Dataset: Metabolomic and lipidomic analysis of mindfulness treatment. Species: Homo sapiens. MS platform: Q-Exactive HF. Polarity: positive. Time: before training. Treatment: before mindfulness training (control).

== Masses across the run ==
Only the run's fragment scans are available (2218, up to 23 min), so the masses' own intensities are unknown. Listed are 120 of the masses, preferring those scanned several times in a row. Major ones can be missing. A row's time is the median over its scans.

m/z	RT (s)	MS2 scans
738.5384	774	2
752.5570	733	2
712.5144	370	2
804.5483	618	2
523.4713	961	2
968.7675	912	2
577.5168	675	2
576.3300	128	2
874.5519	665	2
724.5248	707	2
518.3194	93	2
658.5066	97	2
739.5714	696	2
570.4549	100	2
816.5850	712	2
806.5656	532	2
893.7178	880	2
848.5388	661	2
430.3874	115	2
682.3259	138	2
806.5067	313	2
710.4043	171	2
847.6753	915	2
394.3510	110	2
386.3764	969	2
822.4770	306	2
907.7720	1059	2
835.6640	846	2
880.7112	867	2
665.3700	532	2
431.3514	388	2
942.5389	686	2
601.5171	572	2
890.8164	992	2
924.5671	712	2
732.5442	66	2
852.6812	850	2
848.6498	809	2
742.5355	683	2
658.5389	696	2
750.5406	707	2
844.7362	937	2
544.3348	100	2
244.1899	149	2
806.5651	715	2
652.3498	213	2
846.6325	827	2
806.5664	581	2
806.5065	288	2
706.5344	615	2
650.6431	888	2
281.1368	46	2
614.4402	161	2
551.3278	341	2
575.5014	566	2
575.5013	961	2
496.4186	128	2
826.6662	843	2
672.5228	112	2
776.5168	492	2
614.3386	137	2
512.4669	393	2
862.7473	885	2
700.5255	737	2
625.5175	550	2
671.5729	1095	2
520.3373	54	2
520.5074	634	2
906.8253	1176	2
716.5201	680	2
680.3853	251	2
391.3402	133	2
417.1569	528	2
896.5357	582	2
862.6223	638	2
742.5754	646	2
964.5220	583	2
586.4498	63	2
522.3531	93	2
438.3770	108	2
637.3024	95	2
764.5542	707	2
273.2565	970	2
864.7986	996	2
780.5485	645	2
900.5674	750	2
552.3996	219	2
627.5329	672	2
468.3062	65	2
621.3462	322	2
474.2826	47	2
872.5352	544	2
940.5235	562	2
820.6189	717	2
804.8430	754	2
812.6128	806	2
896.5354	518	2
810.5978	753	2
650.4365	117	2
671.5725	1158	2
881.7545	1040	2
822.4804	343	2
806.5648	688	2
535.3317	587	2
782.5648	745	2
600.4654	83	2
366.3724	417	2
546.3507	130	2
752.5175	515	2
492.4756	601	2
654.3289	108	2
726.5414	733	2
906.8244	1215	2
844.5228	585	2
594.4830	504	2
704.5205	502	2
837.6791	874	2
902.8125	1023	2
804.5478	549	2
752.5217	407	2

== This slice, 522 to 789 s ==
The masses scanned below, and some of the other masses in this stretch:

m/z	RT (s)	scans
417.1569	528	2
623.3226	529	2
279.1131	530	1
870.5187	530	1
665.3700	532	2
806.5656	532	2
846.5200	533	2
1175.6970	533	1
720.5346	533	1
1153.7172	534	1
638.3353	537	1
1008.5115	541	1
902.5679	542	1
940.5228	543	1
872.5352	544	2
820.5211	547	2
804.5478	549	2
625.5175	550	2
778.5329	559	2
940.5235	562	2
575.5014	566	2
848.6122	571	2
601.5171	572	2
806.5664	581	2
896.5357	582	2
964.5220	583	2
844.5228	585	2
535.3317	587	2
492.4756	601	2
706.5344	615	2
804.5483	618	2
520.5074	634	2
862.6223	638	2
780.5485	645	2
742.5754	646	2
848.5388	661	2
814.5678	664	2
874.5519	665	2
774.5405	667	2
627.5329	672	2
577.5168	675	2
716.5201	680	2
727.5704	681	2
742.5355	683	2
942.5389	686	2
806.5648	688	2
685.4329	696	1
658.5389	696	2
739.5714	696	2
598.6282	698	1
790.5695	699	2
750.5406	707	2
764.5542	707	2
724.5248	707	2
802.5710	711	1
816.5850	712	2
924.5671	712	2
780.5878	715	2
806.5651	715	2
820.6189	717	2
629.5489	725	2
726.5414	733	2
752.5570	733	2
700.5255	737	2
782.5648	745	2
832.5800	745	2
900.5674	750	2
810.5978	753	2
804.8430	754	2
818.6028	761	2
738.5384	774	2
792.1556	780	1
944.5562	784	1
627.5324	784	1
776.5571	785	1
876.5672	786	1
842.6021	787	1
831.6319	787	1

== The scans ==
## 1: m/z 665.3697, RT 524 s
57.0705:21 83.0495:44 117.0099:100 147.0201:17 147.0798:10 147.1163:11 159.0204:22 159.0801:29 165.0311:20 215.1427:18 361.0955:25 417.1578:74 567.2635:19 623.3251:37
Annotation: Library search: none. No formula scored well. Neutral losses: C3H6 to 623.3251. By mass alone: 147.1163 C11H15+, 83.0495 C5H7O+, 57.0705 C4H9+.

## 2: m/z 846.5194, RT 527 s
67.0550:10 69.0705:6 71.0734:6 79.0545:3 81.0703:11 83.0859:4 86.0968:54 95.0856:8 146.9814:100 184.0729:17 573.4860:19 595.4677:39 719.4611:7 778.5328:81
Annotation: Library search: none. No formula scored well. By mass alone: 95.0856 C7H11+, 86.0968 C5H12N+, 81.0703 C6H9+, 69.0705 C5H9+, 67.0550 C5H7+.

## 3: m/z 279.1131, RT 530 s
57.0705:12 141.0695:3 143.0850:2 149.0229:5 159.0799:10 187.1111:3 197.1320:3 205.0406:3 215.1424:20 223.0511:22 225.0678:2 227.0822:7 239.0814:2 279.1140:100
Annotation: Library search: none. Candidate ion formulas, none certain: C15H20O3P+ 0.17. Neutral losses: C4H8 to 223.0511. By mass alone: 143.0850 C11H11+, 141.0695 C11H9+, 57.0705 C4H9+.

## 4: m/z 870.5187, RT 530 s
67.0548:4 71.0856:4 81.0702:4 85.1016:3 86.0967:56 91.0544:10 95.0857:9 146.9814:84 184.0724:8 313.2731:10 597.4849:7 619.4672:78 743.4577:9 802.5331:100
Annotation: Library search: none. No formula scored well. By mass alone: 95.0857 C7H11+, 91.0544 C7H7+, 86.0967 C5H12N+.

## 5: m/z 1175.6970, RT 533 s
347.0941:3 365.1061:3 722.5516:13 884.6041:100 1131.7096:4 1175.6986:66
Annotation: [M+Na]+ of C57H104N2O21; a weak lead is CCCCCCCCCCC=CC(O)C(COC1OC(CO)C(OC2OC(CO)C(O)C(OC3(C(=O)O)CC(O)C(NC(C)=O)C(C(O)C(O)CO)O3)C2O)C(O)C1O)NC(=O)CCCCCCCCCCCCCCCCCC or something close to it. Likely class: Sphingolipids.
Peaks:
722.5516 C40H77NNaO8+
884.6041 C46H87NNaO13+
1131.7096 C56H104N2NaO19+ (loss of CO2)
1175.6986 C57H104N2NaO21+ (precursor)

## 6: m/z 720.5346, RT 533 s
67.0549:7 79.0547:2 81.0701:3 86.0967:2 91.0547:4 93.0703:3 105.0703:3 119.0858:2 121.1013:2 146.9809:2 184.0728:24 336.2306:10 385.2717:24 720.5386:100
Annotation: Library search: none. Candidate ion formulas, none certain: C40H75NNaO8+ 0.08. By mass alone: 121.1013 C9H13+, 119.0858 C9H11+, 105.0703 C8H9+, 93.0703 C7H9+, 91.0547 C7H7+, 86.0967 C5H12N+, 81.0701 C6H9+, 79.0547 C6H7+, 67.0549 C5H7+. Possible markers: 91.0547 (benzyl or tropylium).

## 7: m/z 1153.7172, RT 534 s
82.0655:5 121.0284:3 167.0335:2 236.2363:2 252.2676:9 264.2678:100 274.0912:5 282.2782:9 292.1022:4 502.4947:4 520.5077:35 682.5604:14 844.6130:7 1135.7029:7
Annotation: Elutes with scan 5, and together they fit one molecule, C57H104N2O21, as [M+Na]+ there and [M+H]+ here. [M+H]+ of C57H104N2O21; a weak lead is GM3 d18:1/16:0, CCCCCCCCCCCCCC=CC(O)C(COC1OC(CO)C(OC2OC(CO)C(O)C(OC3(C(=O)O)CC(O)C(NC(C)=O)C(C(O)C(O)CO)O3)C2O)C(O)C1O)NC(=O)CCCCCCCCCCCCCCC or something close to it. Likely class: Sphingolipids.
Peaks:
82.0655 C5H8N+
264.2678 C18H34N+
274.0912 C11H16NO7+
282.2782 C18H36NO+
292.1022 C11H18NO8+
682.5604 C40H76NO7+
844.6130 C46H86NO12+

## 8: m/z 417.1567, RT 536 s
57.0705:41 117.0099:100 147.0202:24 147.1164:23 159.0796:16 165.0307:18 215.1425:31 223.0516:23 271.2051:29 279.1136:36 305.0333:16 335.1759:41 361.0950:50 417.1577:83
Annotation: [M+H]+ of C19H30O6P2; best candidate, uncertain: CC(C)(C)c1ccc(OP2OCC3(COP(O)OC3)CO2)c(C(C)(C)C)c1.
Ranked candidates for C19H30O6P2 [M+H]+:
CC(C)(C)c1ccc(OP2OCC3(COP(O)OC3)CO2)c(C(C)(C)C)c1: 0.63
none of these: 0.37
Peaks:
57.0705 C4H9+
147.0202 C5H8O3P+
147.1164 C11H15+
159.0796 C11H11O+
215.1425 C15H19O+
223.0516 C11H12O3P+
305.0333 C11H15O6P2+
335.1759 C19H28O3P+ (loss of H3O3P)
417.1577 C19H31O6P2+ (precursor)

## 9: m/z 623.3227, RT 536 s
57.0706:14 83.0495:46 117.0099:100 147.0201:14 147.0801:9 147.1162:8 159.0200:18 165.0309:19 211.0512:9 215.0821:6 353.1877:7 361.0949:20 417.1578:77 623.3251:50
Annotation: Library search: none. No formula scored well. By mass alone: 83.0495 C5H7O+, 57.0706 C4H9+.

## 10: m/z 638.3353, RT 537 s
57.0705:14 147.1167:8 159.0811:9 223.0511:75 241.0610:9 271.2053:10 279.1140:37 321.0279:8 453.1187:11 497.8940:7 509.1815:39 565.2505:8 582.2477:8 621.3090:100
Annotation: [M+NH4]+ of C33H50O7P2; best candidate, uncertain: CC(C)(C)c1ccc(OP2OCC3(CO2)COP(=O)(Oc2ccc(C(C)(C)C)cc2C(C)(C)C)OC3)c(C(C)(C)C)c1.
Ranked candidates for C33H50O7P2 [M+NH4]+:
CC(C)(C)c1ccc(OP2OCC3(CO2)COP(=O)(Oc2ccc(C(C)(C)C)cc2C(C)(C)C)OC3)c(C(C)(C)C)c1: 0.53
none of these: 0.47
Peaks:
57.0705 C4H9+
147.1167 C11H15+
159.0811 C11H11O+
223.0511 C11H12O3P+
271.2053 C19H27O+
279.1140 C15H20O3P+
321.0279 C11H15O7P2+
565.2505 C29H43O7P2+ (loss of C4H11N)
621.3090 C33H51O7P2+ (loss of NH3)

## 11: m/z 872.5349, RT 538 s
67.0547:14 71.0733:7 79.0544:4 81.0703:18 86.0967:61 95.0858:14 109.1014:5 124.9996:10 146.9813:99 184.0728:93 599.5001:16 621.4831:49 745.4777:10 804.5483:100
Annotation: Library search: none. No formula scored well. By mass alone: 109.1014 C8H13+, 95.0858 C7H11+, 86.0967 C5H12N+, 81.0703 C6H9+, 67.0547 C5H7+.

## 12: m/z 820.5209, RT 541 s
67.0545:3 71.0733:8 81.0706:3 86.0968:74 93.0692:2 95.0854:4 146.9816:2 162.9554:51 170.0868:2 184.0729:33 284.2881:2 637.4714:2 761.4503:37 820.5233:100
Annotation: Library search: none. No formula scored well. Neutral losses: C3H9N to 761.4503. By mass alone: 86.0968 C5H12N+.

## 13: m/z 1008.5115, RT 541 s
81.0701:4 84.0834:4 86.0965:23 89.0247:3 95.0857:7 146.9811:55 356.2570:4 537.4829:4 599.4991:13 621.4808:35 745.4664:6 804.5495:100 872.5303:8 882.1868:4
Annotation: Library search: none. No formula scored well. By mass alone: 95.0857 C7H11+, 86.0965 C5H12N+. Possible markers: 86.0965 (leucine or isoleucine immonium).

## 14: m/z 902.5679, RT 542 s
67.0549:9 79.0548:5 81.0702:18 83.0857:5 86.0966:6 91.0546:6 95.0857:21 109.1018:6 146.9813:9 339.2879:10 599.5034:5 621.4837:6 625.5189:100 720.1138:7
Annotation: C47H85NO13P+; most likely C47H81O13P as [M+NH4]+. No structure assigned.
Peaks:
67.0549 C5H7+
79.0548 C6H7+
81.0702 C6H9+
83.0857 C6H11+
91.0546 C7H7+
95.0857 C7H11+
109.1018 C8H13+
599.5034 C39H67O4+
621.4837 C34H70O7P+

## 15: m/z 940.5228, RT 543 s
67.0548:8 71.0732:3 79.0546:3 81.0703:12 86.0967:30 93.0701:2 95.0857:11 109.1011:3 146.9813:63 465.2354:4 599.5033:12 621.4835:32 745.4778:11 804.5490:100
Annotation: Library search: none. No formula scored well. By mass alone: 95.0857 C7H11+, 86.0967 C5H12N+, 81.0703 C6H9+, 67.0548 C5H7+. Possible markers: 86.0967 (leucine or isoleucine immonium).

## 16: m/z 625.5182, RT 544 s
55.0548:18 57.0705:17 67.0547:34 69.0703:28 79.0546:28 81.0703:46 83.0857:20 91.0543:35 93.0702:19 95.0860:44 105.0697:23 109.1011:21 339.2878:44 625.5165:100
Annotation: C41H69O4+; most likely C41H70O5 as [M+H-H2O]+. No structure assigned.
Peaks:
55.0548 C4H7+
57.0705 C4H9+
67.0547 C5H7+
69.0703 C5H9+
79.0546 C6H7+
81.0703 C6H9+
83.0857 C6H11+
91.0543 C7H7+
93.0702 C7H9+
95.0860 C7H11+
105.0697 C8H9+
109.1011 C8H13+
625.5165 C41H69O4+ (precursor)

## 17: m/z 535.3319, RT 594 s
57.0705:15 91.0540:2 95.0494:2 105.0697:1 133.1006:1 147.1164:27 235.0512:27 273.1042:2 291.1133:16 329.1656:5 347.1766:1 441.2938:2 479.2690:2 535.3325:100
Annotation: Best ion formula, uncertain: C34H48O3P+.
Ranked candidates for C34H47O3P [M+H]+:
bis(2,4-ditert-butylphenyl) phenyl phosphite, CC(C)(C)c1ccc(OP(Oc2ccccc2)Oc2ccc(C(C)(C)C)cc2C(C)(C)C)c(C(C)(C)C)c1: 0.19
none of these: 0.81
Peaks:
57.0705 C4H9+
91.0540 C7H7+
105.0697 C8H9+
133.1006 C10H13+
147.1164 C11H15+
235.0512 C12H12O3P+
347.1766 C20H28O3P+
535.3325 C34H48O3P+ (precursor)

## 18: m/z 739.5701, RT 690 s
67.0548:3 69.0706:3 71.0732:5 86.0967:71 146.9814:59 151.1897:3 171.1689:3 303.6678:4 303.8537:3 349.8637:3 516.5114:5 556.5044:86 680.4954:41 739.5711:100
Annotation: The ion is C40H81N2NaO6P+.
Peaks:
86.0967 C5H12N+
146.9814 C2H5NaO4P+
516.5114 C33H67NNaO+
739.5711 C40H81N2NaO6P+ (precursor)

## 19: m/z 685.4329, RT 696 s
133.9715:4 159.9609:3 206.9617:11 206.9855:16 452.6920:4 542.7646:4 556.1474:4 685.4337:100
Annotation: The ion is C42H63NaO4P+. Another ion of the same compound would help confirm this.

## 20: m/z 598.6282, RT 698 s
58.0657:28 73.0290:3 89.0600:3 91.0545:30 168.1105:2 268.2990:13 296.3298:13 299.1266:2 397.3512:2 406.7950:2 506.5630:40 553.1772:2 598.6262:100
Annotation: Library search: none. No formula scored well. By mass alone: 91.0545 C7H7+, 89.0600 C4H9O2+, 73.0290 C3H5O2+, 58.0657 C3H8N+. Possible markers: 91.0545 (benzyl or tropylium).

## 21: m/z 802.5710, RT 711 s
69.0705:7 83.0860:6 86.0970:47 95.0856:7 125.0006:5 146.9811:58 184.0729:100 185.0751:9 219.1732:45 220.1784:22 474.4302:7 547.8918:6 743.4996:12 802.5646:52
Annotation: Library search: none. No formula scored well. Neutral losses: C3H9N to 743.4996. By mass alone: 95.0856 C7H11+, 86.0970 C5H12N+, 83.0860 C6H11+, 69.0705 C5H9+.

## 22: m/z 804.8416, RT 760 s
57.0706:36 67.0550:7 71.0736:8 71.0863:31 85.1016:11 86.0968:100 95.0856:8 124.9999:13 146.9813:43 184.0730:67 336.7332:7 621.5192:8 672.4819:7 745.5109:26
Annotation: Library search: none. No formula scored well. By mass alone: 95.0856 C7H11+, 86.0968 C5H12N+, 85.1016 C6H13+, 71.0863 C5H11+, 57.0706 C4H9+.

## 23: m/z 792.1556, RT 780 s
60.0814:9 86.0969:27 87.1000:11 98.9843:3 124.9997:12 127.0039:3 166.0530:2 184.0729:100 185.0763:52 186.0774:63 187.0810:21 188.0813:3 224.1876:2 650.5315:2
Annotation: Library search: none. No formula scored well. By mass alone: 86.0969 C5H12N+, 60.0814 C3H10N+.

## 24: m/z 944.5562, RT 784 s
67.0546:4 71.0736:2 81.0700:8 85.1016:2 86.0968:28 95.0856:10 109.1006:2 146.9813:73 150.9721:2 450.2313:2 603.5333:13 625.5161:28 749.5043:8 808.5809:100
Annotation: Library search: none. No formula scored well. By mass alone: 95.0856 C7H11+, 86.0968 C5H12N+, 81.0700 C6H9+. Possible markers: 86.0968 (leucine or isoleucine immonium).

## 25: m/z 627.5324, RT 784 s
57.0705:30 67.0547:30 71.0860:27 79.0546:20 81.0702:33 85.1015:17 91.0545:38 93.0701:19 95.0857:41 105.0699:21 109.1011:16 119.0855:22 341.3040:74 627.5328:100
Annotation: Best ion formula, uncertain: C41H71O4+.
Peaks:
57.0705 C4H9+
67.0547 C5H7+
71.0860 C5H11+
79.0546 C6H7+
81.0702 C6H9+
85.1015 C6H13+
91.0545 C7H7+
93.0701 C7H9+
95.0857 C7H11+
105.0699 C8H9+
109.1011 C8H13+
119.0855 C9H11+
341.3040 C21H41O3+
627.5328 C41H71O4+ (precursor)

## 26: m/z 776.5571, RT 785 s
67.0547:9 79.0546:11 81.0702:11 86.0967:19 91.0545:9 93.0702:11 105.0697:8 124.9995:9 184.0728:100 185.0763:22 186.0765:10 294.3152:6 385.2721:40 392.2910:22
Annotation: Best ion formula, uncertain: C45H79NO7P+.
Peaks:
67.0547 C5H7+
79.0546 C6H7+
81.0702 C6H9+
86.0967 C5H12N+
91.0545 C7H7+
93.0702 C7H9+
105.0697 C8H9+
124.9995 C2H6O4P+
184.0728 C5H15NO4P+
294.3152 C20H40N+
385.2721 C18H42O6P+
392.2910 C24H40O4+•

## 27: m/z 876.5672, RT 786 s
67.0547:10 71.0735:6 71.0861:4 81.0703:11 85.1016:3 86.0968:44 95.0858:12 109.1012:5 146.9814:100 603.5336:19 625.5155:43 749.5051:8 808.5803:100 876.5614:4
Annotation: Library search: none. No formula scored well. By mass alone: 95.0858 C7H11+, 86.0968 C5H12N+, 81.0703 C6H9+, 67.0547 C5H7+.

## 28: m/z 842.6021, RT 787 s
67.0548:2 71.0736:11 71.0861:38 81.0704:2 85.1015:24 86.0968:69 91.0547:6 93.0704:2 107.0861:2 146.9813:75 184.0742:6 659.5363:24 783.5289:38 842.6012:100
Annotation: C48H86NNaO7P+; most likely C48H86NO7P as [M+Na]+. No structure assigned.
Peaks:
71.0861 C5H11+
85.1015 C6H13+
86.0968 C5H12N+
91.0547 C7H7+
146.9813 C2H5NaO4P+
783.5289 C45H77NaO7P+ (loss of C3H9N)
842.6012 C48H86NNaO7P+ (precursor)

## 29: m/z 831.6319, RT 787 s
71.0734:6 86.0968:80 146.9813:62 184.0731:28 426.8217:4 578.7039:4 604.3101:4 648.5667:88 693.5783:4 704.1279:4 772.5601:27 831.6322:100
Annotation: The ion is C47H89N2NaO6P+.
Peaks:
86.0968 C5H12N+
146.9813 C2H5NaO4P+
772.5601 C44H80NNaO6P+ (loss of C3H9N)
831.6322 C47H89N2NaO6P+ (precursor)

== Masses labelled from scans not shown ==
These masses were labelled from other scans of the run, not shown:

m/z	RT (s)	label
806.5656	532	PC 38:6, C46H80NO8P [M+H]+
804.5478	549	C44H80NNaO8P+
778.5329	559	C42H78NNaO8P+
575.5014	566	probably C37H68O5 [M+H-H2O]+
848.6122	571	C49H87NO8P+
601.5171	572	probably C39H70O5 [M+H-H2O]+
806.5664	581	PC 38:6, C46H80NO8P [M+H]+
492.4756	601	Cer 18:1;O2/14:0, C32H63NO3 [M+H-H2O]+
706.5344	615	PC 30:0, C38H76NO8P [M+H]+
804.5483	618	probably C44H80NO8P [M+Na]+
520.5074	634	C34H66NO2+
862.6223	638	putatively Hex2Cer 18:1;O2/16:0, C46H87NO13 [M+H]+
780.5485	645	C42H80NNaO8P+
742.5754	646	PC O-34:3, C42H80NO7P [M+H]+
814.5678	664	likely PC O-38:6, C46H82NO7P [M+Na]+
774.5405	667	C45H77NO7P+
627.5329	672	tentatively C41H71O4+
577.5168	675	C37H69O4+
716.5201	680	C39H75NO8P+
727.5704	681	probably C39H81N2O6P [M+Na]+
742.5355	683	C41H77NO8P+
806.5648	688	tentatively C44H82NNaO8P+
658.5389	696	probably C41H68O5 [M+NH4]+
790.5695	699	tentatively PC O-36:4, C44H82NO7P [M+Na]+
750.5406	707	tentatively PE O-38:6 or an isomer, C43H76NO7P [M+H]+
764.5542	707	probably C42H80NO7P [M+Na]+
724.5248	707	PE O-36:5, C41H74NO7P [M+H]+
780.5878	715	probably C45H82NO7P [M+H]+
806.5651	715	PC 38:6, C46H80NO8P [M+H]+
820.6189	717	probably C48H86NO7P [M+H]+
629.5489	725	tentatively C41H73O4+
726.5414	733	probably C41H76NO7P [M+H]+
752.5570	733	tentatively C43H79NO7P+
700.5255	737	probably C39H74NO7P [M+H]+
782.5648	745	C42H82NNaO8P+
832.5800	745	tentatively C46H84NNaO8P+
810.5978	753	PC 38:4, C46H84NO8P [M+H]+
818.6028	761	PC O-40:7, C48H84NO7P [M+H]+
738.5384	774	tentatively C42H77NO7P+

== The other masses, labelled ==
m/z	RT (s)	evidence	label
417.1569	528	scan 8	tentatively CC(C)(C)c1ccc(OP2OCC3(COP(O)OC3)CO2)c(C(C)(C)C)c1, C19H30O6P2 [M+H]+, usually a lab contaminant
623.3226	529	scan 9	unassigned
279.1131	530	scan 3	unassigned
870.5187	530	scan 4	unassigned
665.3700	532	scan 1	unassigned
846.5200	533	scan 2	unassigned
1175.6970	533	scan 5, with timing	tentatively CCCCCCCCCCC=CC(O)C(COC1OC(CO)C(OC2OC(CO)C(O)C(OC3(C(=O)O)CC(O)C(NC(C)=O)C(C(O)C(O)CO)O3)C2O)C(O)C1O)NC(=O)CCCCCCCCCCCCCCCCCC or an isomer, C57H104N2O21 [M+Na]+, though it may just be [M+Na]+ of the molecule that gives 1153.7172 (tentatively GM3 d18:1/16:0 or an isomer)
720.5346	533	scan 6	unassigned
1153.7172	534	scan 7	tentatively GM3 d18:1/16:0 or an isomer, C57H104N2O21 [M+H]+
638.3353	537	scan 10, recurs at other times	tentatively CC(C)(C)c1ccc(OP2OCC3(CO2)COP(=O)(Oc2ccc(C(C)(C)C)cc2C(C)(C)C)OC3)c(C(C)(C)C)c1, C33H50O7P2 [M+NH4]+, usually a lab contaminant (perhaps background, or a peak's tail)
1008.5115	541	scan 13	unassigned
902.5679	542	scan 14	probably C47H81O13P [M+NH4]+
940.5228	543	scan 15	unassigned
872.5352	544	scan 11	unassigned
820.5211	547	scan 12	unassigned
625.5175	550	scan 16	probably C41H70O5 [M+H-H2O]+
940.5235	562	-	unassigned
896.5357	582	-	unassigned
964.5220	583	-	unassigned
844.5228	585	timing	probably [M+K]+ of the molecule that gives 806.5664 (PC 38:6)
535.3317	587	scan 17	tentatively C34H48O3P+
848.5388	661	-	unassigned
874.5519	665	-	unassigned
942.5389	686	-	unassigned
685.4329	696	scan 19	probably C42H63NaO4P+
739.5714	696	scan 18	C40H81N2NaO6P+
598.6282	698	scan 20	unassigned
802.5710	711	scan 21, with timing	probably [M+Na]+ of the molecule that gives 780.5878 (C45H82NO7P)
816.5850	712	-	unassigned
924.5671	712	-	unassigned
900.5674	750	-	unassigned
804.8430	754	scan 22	unassigned
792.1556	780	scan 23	unassigned
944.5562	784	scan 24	unassigned
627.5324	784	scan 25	tentatively C41H71O4+
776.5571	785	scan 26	tentatively C45H79NO7P+
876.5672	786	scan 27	unassigned
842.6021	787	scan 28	probably C48H86NO7P [M+Na]+
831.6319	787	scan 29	C47H89N2NaO6P+

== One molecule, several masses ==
- At 581 s, 2 masses probably come from one molecule, PC 38:6 (C46H80NO8P): 806.5664 [M+H]+ and 844.5228 [M+K]+.
- At 715 s, 2 masses probably come from one molecule, C45H82NO7P: 780.5878 [M+H]+ and 802.5710 [M+Na]+.